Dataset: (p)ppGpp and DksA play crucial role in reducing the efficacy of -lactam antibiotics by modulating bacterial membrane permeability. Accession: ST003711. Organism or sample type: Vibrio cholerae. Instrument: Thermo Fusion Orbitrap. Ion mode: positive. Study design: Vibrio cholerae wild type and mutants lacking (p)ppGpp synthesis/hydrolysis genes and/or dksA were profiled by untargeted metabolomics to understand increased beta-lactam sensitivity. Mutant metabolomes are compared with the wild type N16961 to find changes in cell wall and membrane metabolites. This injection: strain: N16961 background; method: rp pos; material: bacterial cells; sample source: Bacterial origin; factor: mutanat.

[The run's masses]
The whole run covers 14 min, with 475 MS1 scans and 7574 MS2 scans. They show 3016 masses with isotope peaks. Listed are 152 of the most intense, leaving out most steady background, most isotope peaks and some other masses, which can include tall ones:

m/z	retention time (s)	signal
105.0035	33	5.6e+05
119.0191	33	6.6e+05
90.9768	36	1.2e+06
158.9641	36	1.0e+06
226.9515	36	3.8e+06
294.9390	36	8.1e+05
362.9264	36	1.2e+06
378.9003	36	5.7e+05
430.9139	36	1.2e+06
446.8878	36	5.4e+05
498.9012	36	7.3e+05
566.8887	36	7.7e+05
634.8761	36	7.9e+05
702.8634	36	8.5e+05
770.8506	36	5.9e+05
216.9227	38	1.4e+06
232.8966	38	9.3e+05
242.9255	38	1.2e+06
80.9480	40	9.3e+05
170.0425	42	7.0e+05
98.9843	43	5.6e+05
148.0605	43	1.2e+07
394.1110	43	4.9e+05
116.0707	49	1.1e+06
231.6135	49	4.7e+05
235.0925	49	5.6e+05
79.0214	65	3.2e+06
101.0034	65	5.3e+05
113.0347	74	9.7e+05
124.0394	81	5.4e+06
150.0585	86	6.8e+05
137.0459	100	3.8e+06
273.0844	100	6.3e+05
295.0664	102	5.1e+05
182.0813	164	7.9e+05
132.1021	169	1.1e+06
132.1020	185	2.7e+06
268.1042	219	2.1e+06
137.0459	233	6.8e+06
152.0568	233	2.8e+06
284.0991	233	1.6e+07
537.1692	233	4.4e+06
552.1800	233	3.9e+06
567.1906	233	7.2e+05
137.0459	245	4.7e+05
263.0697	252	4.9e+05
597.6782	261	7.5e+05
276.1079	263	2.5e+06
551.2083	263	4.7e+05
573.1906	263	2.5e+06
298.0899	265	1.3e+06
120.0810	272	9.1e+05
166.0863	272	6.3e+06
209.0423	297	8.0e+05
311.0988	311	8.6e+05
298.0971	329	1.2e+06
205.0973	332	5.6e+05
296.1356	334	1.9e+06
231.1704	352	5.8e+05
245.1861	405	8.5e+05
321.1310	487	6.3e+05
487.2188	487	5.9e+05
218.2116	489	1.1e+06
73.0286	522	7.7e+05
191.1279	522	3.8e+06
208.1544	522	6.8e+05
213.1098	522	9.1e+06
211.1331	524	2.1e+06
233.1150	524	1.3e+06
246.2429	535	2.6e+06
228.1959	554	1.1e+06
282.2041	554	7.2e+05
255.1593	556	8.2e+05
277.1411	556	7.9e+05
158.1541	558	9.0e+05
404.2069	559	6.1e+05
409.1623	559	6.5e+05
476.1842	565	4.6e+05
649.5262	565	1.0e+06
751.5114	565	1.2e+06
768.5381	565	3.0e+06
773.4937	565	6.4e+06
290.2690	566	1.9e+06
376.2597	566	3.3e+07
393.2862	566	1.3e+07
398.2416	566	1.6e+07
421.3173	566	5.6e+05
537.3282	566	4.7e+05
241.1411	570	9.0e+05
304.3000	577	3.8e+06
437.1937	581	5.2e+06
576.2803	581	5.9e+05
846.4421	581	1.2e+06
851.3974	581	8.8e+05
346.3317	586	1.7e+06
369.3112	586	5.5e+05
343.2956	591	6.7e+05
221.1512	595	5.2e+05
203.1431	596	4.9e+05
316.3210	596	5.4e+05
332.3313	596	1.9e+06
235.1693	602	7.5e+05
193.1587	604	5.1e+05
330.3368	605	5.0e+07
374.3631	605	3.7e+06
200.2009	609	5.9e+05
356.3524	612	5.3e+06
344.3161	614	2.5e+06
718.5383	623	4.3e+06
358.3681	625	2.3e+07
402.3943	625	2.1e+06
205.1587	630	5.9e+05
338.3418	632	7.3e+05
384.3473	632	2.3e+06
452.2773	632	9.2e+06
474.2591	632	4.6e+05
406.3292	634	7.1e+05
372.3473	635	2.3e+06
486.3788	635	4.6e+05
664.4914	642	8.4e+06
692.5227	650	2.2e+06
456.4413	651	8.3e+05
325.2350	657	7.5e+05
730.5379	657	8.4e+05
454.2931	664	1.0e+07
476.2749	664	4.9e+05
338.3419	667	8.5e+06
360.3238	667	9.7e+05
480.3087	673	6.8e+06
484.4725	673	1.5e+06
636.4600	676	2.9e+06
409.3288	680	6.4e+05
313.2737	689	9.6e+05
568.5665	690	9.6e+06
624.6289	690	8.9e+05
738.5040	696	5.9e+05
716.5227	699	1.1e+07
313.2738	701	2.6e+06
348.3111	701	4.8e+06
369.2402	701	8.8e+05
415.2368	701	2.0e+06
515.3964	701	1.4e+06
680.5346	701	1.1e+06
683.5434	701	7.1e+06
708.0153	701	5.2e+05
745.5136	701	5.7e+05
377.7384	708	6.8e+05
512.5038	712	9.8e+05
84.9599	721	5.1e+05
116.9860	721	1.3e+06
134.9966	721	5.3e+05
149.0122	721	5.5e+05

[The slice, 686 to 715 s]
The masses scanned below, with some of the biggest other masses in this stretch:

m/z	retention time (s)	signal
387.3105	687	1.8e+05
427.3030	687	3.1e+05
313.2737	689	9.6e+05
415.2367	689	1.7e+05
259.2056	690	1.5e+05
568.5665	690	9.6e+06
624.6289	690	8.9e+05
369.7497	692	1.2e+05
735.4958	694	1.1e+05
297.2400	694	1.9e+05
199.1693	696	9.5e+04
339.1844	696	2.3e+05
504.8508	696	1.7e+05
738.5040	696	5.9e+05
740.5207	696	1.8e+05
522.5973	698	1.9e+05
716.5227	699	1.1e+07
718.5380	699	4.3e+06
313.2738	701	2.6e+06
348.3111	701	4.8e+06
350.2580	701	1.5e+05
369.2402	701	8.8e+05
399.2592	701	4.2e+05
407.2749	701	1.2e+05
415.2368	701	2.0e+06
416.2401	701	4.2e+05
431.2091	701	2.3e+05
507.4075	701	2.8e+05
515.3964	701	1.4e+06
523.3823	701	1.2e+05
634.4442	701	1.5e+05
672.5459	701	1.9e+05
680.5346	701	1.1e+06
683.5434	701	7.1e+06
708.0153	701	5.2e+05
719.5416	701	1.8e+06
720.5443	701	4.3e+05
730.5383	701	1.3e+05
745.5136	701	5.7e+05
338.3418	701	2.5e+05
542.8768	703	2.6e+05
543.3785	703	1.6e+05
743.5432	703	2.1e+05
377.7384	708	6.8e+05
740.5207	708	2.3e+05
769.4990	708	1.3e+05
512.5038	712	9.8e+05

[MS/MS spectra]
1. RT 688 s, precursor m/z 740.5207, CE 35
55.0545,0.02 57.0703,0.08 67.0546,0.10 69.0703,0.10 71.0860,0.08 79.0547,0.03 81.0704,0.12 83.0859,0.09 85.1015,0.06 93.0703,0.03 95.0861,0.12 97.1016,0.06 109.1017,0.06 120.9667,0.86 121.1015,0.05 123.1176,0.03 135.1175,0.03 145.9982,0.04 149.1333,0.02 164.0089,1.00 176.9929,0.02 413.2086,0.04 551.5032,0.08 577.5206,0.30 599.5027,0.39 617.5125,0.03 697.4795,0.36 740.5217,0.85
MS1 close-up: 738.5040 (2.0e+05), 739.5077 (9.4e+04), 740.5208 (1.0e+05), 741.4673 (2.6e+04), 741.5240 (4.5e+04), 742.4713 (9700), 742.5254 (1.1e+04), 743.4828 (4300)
Likely formula C39H76NO8P ([M+Na]+, ion C39H76NNaO8P+). Estimated probability 0.88. Class: Glycerophospholipids.
Peak assignments:
m/z 740.5217 precursor
m/z 697.4795 C37H71NaO8P+ loss of C2H5N
m/z 599.5027 C37H68NaO4+
m/z 551.5032 C33H68NaO4+
m/z 413.2086 C19H35NaO6P+
m/z 164.0089 C2H8NNaO4P+
m/z 121.1015 C9H13+
m/z 109.1017 C8H13+
m/z 97.1016 C7H13+
m/z 95.0861 C7H11+
m/z 85.1015 C6H13+
m/z 83.0859 C6H11+
m/z 81.0704 C6H9+
m/z 71.0860 C5H11+
m/z 69.0703 C5H9+
m/z 67.0546 C5H7+
m/z 57.0703 C4H9+

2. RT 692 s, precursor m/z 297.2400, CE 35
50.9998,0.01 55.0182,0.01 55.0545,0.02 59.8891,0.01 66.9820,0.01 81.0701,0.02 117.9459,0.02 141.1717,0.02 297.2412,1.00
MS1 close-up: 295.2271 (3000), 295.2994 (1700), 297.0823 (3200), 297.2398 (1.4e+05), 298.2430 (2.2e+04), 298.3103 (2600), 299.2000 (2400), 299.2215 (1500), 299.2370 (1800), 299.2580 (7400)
Ion formula C16H34NaO3+; adduct and structure open. Another ion of the same compound would help confirm this.

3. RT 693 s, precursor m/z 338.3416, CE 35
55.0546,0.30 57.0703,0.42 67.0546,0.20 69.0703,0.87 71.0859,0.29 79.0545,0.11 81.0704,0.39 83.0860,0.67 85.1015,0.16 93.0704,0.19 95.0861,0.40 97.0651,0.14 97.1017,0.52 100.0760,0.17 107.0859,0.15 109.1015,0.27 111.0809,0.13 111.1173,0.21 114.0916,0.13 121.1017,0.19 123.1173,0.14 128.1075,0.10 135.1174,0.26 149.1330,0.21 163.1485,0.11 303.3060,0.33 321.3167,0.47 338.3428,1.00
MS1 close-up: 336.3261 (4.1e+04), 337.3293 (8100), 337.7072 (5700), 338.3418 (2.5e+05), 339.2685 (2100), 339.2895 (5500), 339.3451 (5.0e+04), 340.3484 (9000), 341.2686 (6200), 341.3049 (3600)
Likely formula C22H43NO ([M+H]+, ion C22H44NO+). Estimated probability 0.94. Class: Fatty Acyls.
Peak assignments:
m/z 338.3428 precursor
m/z 321.3167 C22H41O+ loss of NH3
m/z 303.3060 C22H39+ loss of H2O + NH3
m/z 163.1485 C12H19+
m/z 149.1330 C11H17+
m/z 135.1174 C10H15+
m/z 128.1075 C7H14NO+
m/z 123.1173 C9H15+
m/z 121.1017 C9H13+
m/z 114.0916 C6H12NO+
m/z 111.1173 C8H15+
m/z 111.0809 C7H11O+
m/z 109.1015 C8H13+
m/z 107.0859 C8H11+
m/z 100.0760 C5H10NO+
m/z 97.1017 C7H13+
m/z 97.0651 C6H9O+
m/z 95.0861 C7H11+
m/z 93.0704 C7H9+
m/z 85.1015 C6H13+
m/z 83.0860 C6H11+
m/z 81.0704 C6H9+
m/z 79.0545 C6H7+
m/z 71.0859 C5H11+
m/z 69.0703 C5H9+
m/z 67.0546 C5H7+
m/z 57.0703 C4H9+
m/z 55.0546 C4H7+

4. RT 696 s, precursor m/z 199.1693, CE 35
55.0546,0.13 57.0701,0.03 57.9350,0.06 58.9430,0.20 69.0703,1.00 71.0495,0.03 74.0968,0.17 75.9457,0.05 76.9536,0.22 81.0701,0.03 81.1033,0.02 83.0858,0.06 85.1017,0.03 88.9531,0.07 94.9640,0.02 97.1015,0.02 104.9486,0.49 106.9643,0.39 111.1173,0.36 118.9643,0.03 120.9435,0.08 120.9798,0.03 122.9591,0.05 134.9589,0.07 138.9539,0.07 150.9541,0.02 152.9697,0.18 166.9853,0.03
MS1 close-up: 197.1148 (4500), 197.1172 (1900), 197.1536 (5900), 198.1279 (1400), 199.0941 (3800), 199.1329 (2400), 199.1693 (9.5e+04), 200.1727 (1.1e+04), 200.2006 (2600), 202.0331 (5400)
Ion formula C12H23O2+; adduct and structure open. Much of the strong signal is not assigned to this ion.

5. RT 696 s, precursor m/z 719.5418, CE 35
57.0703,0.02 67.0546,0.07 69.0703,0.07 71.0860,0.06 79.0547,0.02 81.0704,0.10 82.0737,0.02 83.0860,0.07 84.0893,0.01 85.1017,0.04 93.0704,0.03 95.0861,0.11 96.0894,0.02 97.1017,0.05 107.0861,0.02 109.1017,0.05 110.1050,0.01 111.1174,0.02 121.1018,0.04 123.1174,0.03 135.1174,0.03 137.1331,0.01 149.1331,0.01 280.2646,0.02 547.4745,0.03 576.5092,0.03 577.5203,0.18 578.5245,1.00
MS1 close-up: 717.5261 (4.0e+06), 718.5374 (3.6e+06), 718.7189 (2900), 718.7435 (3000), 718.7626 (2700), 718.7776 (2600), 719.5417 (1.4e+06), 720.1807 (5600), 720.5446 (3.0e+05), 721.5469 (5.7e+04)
Ion formula C39H77NO8P+; adduct and structure open. The selected precursor is its M+1 isotope peak.

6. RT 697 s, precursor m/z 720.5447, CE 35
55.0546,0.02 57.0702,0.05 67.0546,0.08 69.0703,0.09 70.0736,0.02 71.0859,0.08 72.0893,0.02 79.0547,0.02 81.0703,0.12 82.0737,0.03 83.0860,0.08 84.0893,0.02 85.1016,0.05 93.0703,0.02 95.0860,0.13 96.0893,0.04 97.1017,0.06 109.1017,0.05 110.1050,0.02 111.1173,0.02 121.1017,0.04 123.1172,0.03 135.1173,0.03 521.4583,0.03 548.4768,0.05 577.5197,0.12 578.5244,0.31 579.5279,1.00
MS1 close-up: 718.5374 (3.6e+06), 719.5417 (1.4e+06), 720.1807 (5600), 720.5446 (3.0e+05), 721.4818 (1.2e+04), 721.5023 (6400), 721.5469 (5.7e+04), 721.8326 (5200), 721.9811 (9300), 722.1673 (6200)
Tentative composition C39H77NO8P+. The selected precursor is its M+2 isotope peak. Estimated probability 0.61.

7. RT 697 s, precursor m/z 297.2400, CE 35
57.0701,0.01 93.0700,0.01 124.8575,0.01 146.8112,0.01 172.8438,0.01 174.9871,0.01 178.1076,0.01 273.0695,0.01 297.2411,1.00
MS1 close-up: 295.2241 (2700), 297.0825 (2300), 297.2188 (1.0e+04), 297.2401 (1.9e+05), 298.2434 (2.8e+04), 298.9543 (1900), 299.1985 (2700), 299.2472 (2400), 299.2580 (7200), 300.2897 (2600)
Ion formula C16H34NaO3+; adduct and structure open. Another ion of the same compound would help confirm this.

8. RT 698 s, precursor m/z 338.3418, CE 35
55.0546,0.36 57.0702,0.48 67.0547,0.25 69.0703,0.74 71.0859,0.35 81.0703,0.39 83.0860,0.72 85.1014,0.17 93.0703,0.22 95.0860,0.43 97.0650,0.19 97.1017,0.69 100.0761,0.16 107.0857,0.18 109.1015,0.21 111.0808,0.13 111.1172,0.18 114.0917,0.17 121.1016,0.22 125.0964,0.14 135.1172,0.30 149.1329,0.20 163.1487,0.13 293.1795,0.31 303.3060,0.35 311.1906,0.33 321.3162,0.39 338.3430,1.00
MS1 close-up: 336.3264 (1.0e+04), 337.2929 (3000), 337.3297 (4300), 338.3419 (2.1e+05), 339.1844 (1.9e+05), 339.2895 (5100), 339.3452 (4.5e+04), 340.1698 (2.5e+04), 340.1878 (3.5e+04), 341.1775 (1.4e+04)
Likely formula C22H43NO ([M+H]+, ion C22H44NO+). Estimated probability 0.92. Class: Fatty Acyls.
Peak assignments:
m/z 338.3430 precursor
m/z 321.3162 C22H41O+ loss of NH3
m/z 303.3060 C22H39+ loss of H2O + NH3
m/z 163.1487 C12H19+
m/z 149.1329 C11H17+
m/z 135.1172 C10H15+
m/z 125.0964 C8H13O+
m/z 121.1016 C9H13+
m/z 114.0917 C6H12NO+
m/z 111.1172 C8H15+
m/z 111.0808 C7H11O+
m/z 109.1015 C8H13+
m/z 107.0857 C8H11+
m/z 100.0761 C5H10NO+
m/z 97.1017 C7H13+
m/z 97.0650 C6H9O+
m/z 95.0860 C7H11+
m/z 93.0703 C7H9+
m/z 85.1014 C6H13+
m/z 83.0860 C6H11+
m/z 81.0703 C6H9+
m/z 71.0859 C5H11+
m/z 69.0703 C5H9+
m/z 67.0547 C5H7+
m/z 57.0702 C4H9+
m/z 55.0546 C4H7+

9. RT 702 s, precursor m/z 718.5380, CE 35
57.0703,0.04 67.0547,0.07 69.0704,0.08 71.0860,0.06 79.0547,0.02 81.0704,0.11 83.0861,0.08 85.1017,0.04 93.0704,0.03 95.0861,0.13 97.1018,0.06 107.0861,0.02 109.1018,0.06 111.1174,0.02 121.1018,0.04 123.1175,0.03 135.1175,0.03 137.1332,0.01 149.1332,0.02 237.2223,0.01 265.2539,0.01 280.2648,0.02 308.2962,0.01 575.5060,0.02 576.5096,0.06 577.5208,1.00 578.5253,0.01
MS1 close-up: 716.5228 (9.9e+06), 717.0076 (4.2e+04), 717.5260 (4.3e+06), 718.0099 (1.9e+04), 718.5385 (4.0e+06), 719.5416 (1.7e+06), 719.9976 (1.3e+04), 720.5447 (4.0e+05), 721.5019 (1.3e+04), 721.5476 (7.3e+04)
This mass peaks at the same time as that of scan 1, and together they fit one molecule, C39H76NO8P, as [M+Na]+ there and [M+H]+ here. [M+H]+ of PE 34:1, C39H76NO8P (rule-based lipid annotation).
Peak assignments:
m/z 577.5208 C37H69O4+
m/z 121.1018 C9H13+
m/z 109.1018 C8H13+
m/z 97.1018 C7H13+
m/z 95.0861 C7H11+
m/z 85.1017 C6H13+
m/z 83.0861 C6H11+
m/z 81.0704 C6H9+
m/z 71.0860 C5H11+
m/z 69.0704 C5H9+
m/z 67.0547 C5H7+

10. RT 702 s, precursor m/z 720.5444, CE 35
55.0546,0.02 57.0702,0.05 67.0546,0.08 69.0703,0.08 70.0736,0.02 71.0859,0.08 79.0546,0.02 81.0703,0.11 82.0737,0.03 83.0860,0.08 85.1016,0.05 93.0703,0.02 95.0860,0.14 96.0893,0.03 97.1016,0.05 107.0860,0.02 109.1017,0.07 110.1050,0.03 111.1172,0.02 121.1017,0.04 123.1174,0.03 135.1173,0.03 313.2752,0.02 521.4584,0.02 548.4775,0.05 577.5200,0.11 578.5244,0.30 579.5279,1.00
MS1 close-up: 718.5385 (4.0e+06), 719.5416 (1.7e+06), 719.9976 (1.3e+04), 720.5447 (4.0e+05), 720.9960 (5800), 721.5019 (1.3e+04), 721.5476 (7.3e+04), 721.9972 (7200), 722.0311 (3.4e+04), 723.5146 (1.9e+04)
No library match. No formula scored well. Precursor loses C2H8NO4P to 579.5279. Low-mass fragments fit 109.1017 C8H13+, 97.1016 C7H13+, 95.0860 C7H11+, 83.0860 C6H11+, 81.0703 C6H9+, 71.0859 C5H11+, 69.0703 C5H9+, 67.0546 C5H7+.

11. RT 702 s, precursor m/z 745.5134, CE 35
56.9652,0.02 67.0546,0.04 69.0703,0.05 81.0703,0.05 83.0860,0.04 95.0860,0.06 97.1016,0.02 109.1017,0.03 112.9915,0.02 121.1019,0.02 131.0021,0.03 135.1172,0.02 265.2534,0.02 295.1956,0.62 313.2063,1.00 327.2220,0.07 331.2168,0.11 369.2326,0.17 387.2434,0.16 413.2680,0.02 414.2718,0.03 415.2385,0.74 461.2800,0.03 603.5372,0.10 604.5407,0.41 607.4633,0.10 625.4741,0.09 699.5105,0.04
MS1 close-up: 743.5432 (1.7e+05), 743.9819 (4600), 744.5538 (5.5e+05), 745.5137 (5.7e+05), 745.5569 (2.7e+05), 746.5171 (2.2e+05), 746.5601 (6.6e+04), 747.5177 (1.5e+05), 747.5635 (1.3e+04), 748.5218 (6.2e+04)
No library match. Ranked ion formulas (unconfirmed): C40H74ClN2O8+, score 0.25. Low-mass fragments fit 95.0860 C7H11+.

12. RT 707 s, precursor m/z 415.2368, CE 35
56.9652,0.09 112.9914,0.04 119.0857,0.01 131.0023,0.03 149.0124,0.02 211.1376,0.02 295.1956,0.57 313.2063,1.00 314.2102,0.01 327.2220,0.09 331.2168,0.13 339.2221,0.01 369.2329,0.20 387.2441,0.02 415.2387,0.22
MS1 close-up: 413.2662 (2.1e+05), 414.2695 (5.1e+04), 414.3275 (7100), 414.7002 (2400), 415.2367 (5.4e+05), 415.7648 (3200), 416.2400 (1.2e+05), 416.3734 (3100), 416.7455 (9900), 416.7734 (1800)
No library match. Ranked ion formulas (unconfirmed): C19H35N4O4S+, score 0.09. Precursor loses CH2O2 to 369.2329.

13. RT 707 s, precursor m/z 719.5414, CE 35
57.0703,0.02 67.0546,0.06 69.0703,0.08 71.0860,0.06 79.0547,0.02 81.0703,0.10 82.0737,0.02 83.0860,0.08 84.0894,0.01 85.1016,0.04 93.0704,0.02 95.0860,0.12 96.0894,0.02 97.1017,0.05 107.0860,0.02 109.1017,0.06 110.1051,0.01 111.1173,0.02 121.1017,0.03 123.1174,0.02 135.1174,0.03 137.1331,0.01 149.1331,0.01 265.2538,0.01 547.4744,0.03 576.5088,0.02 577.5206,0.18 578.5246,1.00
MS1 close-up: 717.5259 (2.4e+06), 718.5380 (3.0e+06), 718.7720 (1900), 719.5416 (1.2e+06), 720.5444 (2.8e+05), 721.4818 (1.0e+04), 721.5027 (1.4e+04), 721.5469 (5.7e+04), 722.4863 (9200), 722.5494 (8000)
Ion formula C39H77NO8P+; adduct and structure open. The selected precursor is its M+1 isotope peak.

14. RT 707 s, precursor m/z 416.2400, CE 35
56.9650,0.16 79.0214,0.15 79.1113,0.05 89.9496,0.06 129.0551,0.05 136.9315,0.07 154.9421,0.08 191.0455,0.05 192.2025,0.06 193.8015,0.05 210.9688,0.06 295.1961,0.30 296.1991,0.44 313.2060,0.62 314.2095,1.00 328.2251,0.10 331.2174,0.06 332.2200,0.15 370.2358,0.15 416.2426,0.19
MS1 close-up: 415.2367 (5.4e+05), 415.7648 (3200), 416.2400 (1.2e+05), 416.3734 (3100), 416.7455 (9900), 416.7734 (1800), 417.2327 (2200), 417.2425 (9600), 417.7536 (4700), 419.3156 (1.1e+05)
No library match. No formula scored well. Precursor loses CH2O2 to 370.2358. Low-mass fragments fit 129.0551 C6H9O3+.

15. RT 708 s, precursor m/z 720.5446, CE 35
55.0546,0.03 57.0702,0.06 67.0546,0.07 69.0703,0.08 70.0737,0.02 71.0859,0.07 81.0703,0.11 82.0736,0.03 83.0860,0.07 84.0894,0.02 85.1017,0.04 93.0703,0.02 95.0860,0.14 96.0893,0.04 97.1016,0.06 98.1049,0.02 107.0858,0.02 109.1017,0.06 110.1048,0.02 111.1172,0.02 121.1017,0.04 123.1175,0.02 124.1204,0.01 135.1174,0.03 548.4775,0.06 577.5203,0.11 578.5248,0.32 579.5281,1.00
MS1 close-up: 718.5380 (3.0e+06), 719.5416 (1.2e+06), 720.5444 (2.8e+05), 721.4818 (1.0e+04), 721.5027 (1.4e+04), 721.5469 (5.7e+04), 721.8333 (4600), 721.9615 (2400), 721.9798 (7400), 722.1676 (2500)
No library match. No formula scored well. Precursor loses C2H8NO4P to 579.5281. Low-mass fragments fit 109.1017 C8H13+, 97.1016 C7H13+, 95.0860 C7H11+, 83.0860 C6H11+, 81.0703 C6H9+, 71.0859 C5H11+, 69.0703 C5H9+, 67.0546 C5H7+, 57.0702 C4H9+.

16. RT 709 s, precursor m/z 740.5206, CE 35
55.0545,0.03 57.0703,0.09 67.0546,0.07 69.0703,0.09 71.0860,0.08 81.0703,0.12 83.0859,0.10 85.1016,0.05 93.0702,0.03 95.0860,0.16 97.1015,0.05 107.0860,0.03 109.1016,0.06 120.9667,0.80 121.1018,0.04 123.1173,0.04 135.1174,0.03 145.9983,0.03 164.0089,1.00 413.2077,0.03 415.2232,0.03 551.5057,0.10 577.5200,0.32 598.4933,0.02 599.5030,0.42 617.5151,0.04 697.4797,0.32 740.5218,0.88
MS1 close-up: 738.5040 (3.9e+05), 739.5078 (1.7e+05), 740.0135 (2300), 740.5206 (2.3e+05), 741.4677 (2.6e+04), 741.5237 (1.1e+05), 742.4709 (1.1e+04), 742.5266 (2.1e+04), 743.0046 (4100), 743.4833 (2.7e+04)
Likely formula C39H76NO8P ([M+Na]+, ion C39H76NNaO8P+). Estimated probability 0.87. Class: Glycerophospholipids.
Peak assignments:
m/z 740.5218 precursor
m/z 697.4797 C37H71NaO8P+ loss of C2H5N
m/z 617.5151 C37H70NaO5+
m/z 599.5030 C37H68NaO4+
m/z 551.5057 C35H67O4+
m/z 164.0089 C2H8NNaO4P+
m/z 123.1173 C9H15+
m/z 109.1016 C8H13+
m/z 97.1015 C7H13+
m/z 95.0860 C7H11+
m/z 85.1016 C6H13+
m/z 83.0859 C6H11+
m/z 81.0703 C6H9+
m/z 71.0860 C5H11+
m/z 69.0703 C5H9+
m/z 67.0546 C5H7+
m/z 57.0703 C4H9+

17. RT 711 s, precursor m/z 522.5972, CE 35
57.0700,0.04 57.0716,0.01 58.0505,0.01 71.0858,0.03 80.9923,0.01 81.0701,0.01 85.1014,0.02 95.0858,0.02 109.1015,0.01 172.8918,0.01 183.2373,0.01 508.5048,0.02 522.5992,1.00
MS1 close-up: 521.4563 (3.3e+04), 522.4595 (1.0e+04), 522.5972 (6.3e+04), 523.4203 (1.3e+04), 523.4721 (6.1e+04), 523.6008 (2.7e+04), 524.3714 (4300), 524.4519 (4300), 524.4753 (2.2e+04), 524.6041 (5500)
Ion formula C36H76N+; adduct and structure open.

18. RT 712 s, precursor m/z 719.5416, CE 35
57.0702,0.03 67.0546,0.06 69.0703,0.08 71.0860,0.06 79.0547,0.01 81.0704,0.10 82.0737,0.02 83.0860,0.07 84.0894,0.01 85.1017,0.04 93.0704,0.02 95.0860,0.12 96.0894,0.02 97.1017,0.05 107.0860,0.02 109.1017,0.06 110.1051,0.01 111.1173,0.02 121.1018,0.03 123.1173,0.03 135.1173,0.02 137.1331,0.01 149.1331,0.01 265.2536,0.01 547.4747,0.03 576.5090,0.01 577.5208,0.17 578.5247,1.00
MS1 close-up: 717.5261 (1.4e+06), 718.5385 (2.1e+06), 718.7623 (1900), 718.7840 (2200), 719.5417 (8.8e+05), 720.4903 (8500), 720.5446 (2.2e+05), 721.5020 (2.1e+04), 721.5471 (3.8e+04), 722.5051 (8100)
Ion formula C39H77NO8P+; adduct and structure open. The selected precursor is its M+1 isotope peak.

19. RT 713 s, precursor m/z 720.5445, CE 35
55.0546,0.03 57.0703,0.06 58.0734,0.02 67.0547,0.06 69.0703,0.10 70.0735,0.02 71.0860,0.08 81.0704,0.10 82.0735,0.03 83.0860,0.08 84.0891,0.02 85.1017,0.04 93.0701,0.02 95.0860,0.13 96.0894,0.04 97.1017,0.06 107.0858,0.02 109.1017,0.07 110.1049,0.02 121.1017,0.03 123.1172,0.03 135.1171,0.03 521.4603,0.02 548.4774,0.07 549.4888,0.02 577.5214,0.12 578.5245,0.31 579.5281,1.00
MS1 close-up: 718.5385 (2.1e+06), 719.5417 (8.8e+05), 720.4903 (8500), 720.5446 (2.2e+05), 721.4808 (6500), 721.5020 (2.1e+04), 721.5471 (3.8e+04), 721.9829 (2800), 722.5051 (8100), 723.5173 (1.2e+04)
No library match. No formula scored well. Precursor loses C2H8NO4P to 579.5281. Low-mass fragments fit 109.1017 C8H13+, 97.1017 C7H13+, 95.0860 C7H11+, 83.0860 C6H11+, 81.0704 C6H9+, 71.0860 C5H11+, 69.0703 C5H9+, 67.0547 C5H7+, 57.0703 C4H9+.

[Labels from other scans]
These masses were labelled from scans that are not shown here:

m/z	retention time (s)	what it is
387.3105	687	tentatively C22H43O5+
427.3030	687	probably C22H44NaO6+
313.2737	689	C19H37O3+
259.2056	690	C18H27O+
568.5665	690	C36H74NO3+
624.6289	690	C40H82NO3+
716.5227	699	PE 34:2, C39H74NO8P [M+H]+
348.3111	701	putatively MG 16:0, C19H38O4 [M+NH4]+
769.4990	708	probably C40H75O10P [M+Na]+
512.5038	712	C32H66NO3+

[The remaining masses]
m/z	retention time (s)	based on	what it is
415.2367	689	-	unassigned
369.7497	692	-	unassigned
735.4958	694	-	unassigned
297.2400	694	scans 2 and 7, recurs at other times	probably C16H34NaO3+ (perhaps background, or a peak's tail)
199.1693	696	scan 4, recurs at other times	probably C12H23O2+ (the spectrum may be mixed) (perhaps background, or a peak's tail)
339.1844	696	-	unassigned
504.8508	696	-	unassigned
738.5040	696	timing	probably [M+Na]+ of the molecule that gives 716.5227 (PE 34:2)
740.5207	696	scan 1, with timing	probably [M+Na]+ of the molecule that gives 718.5380 (PE 34:1)
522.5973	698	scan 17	probably C36H76N+
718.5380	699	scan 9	PE 34:1, C39H76NO8P [M+H]+
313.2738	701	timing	probably [M+H-H2O]+ of the molecule that gives 348.3111 (putatively MG 16:0)
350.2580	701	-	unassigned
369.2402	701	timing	probably [M+K]+ of the molecule that gives 348.3111 (putatively MG 16:0)
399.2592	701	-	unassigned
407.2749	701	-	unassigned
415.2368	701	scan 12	unassigned
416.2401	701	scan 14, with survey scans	probably an isotope peak of 415.2368
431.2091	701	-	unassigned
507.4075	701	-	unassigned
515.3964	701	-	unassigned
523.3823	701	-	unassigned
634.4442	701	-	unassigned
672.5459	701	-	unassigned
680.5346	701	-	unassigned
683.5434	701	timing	probably [2M+Na]+ of the molecule that gives 348.3111 (putatively MG 16:0)
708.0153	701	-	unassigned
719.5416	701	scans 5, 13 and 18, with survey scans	probably an isotope peak of 718.5380
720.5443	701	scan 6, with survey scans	probably an isotope peak of 718.5380
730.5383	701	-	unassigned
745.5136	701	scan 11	unassigned
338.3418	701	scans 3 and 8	probably C22H43NO [M+H]+
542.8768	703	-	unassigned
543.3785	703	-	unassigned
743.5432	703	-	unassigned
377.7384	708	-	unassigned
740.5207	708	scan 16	probably C39H76NO8P [M+Na]+

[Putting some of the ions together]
- At 699 s, 2 masses probably come from one molecule, PE 34:1 (C39H76NO8P): 718.5380 [M+H]+ and 740.5207 [M+Na]+.
- At 699 s, 2 masses probably come from one molecule, PE 34:2 (C39H74NO8P): 716.5227 [M+H]+ and 738.5040 [M+Na]+.
- At 701 s, 4 masses probably come from one molecule, putatively MG 16:0 (C19H38O4): 348.3111 [M+NH4]+, 369.2402 [M+K]+, 313.2738 [M+H-H2O]+ and 683.5434 [2M+Na]+.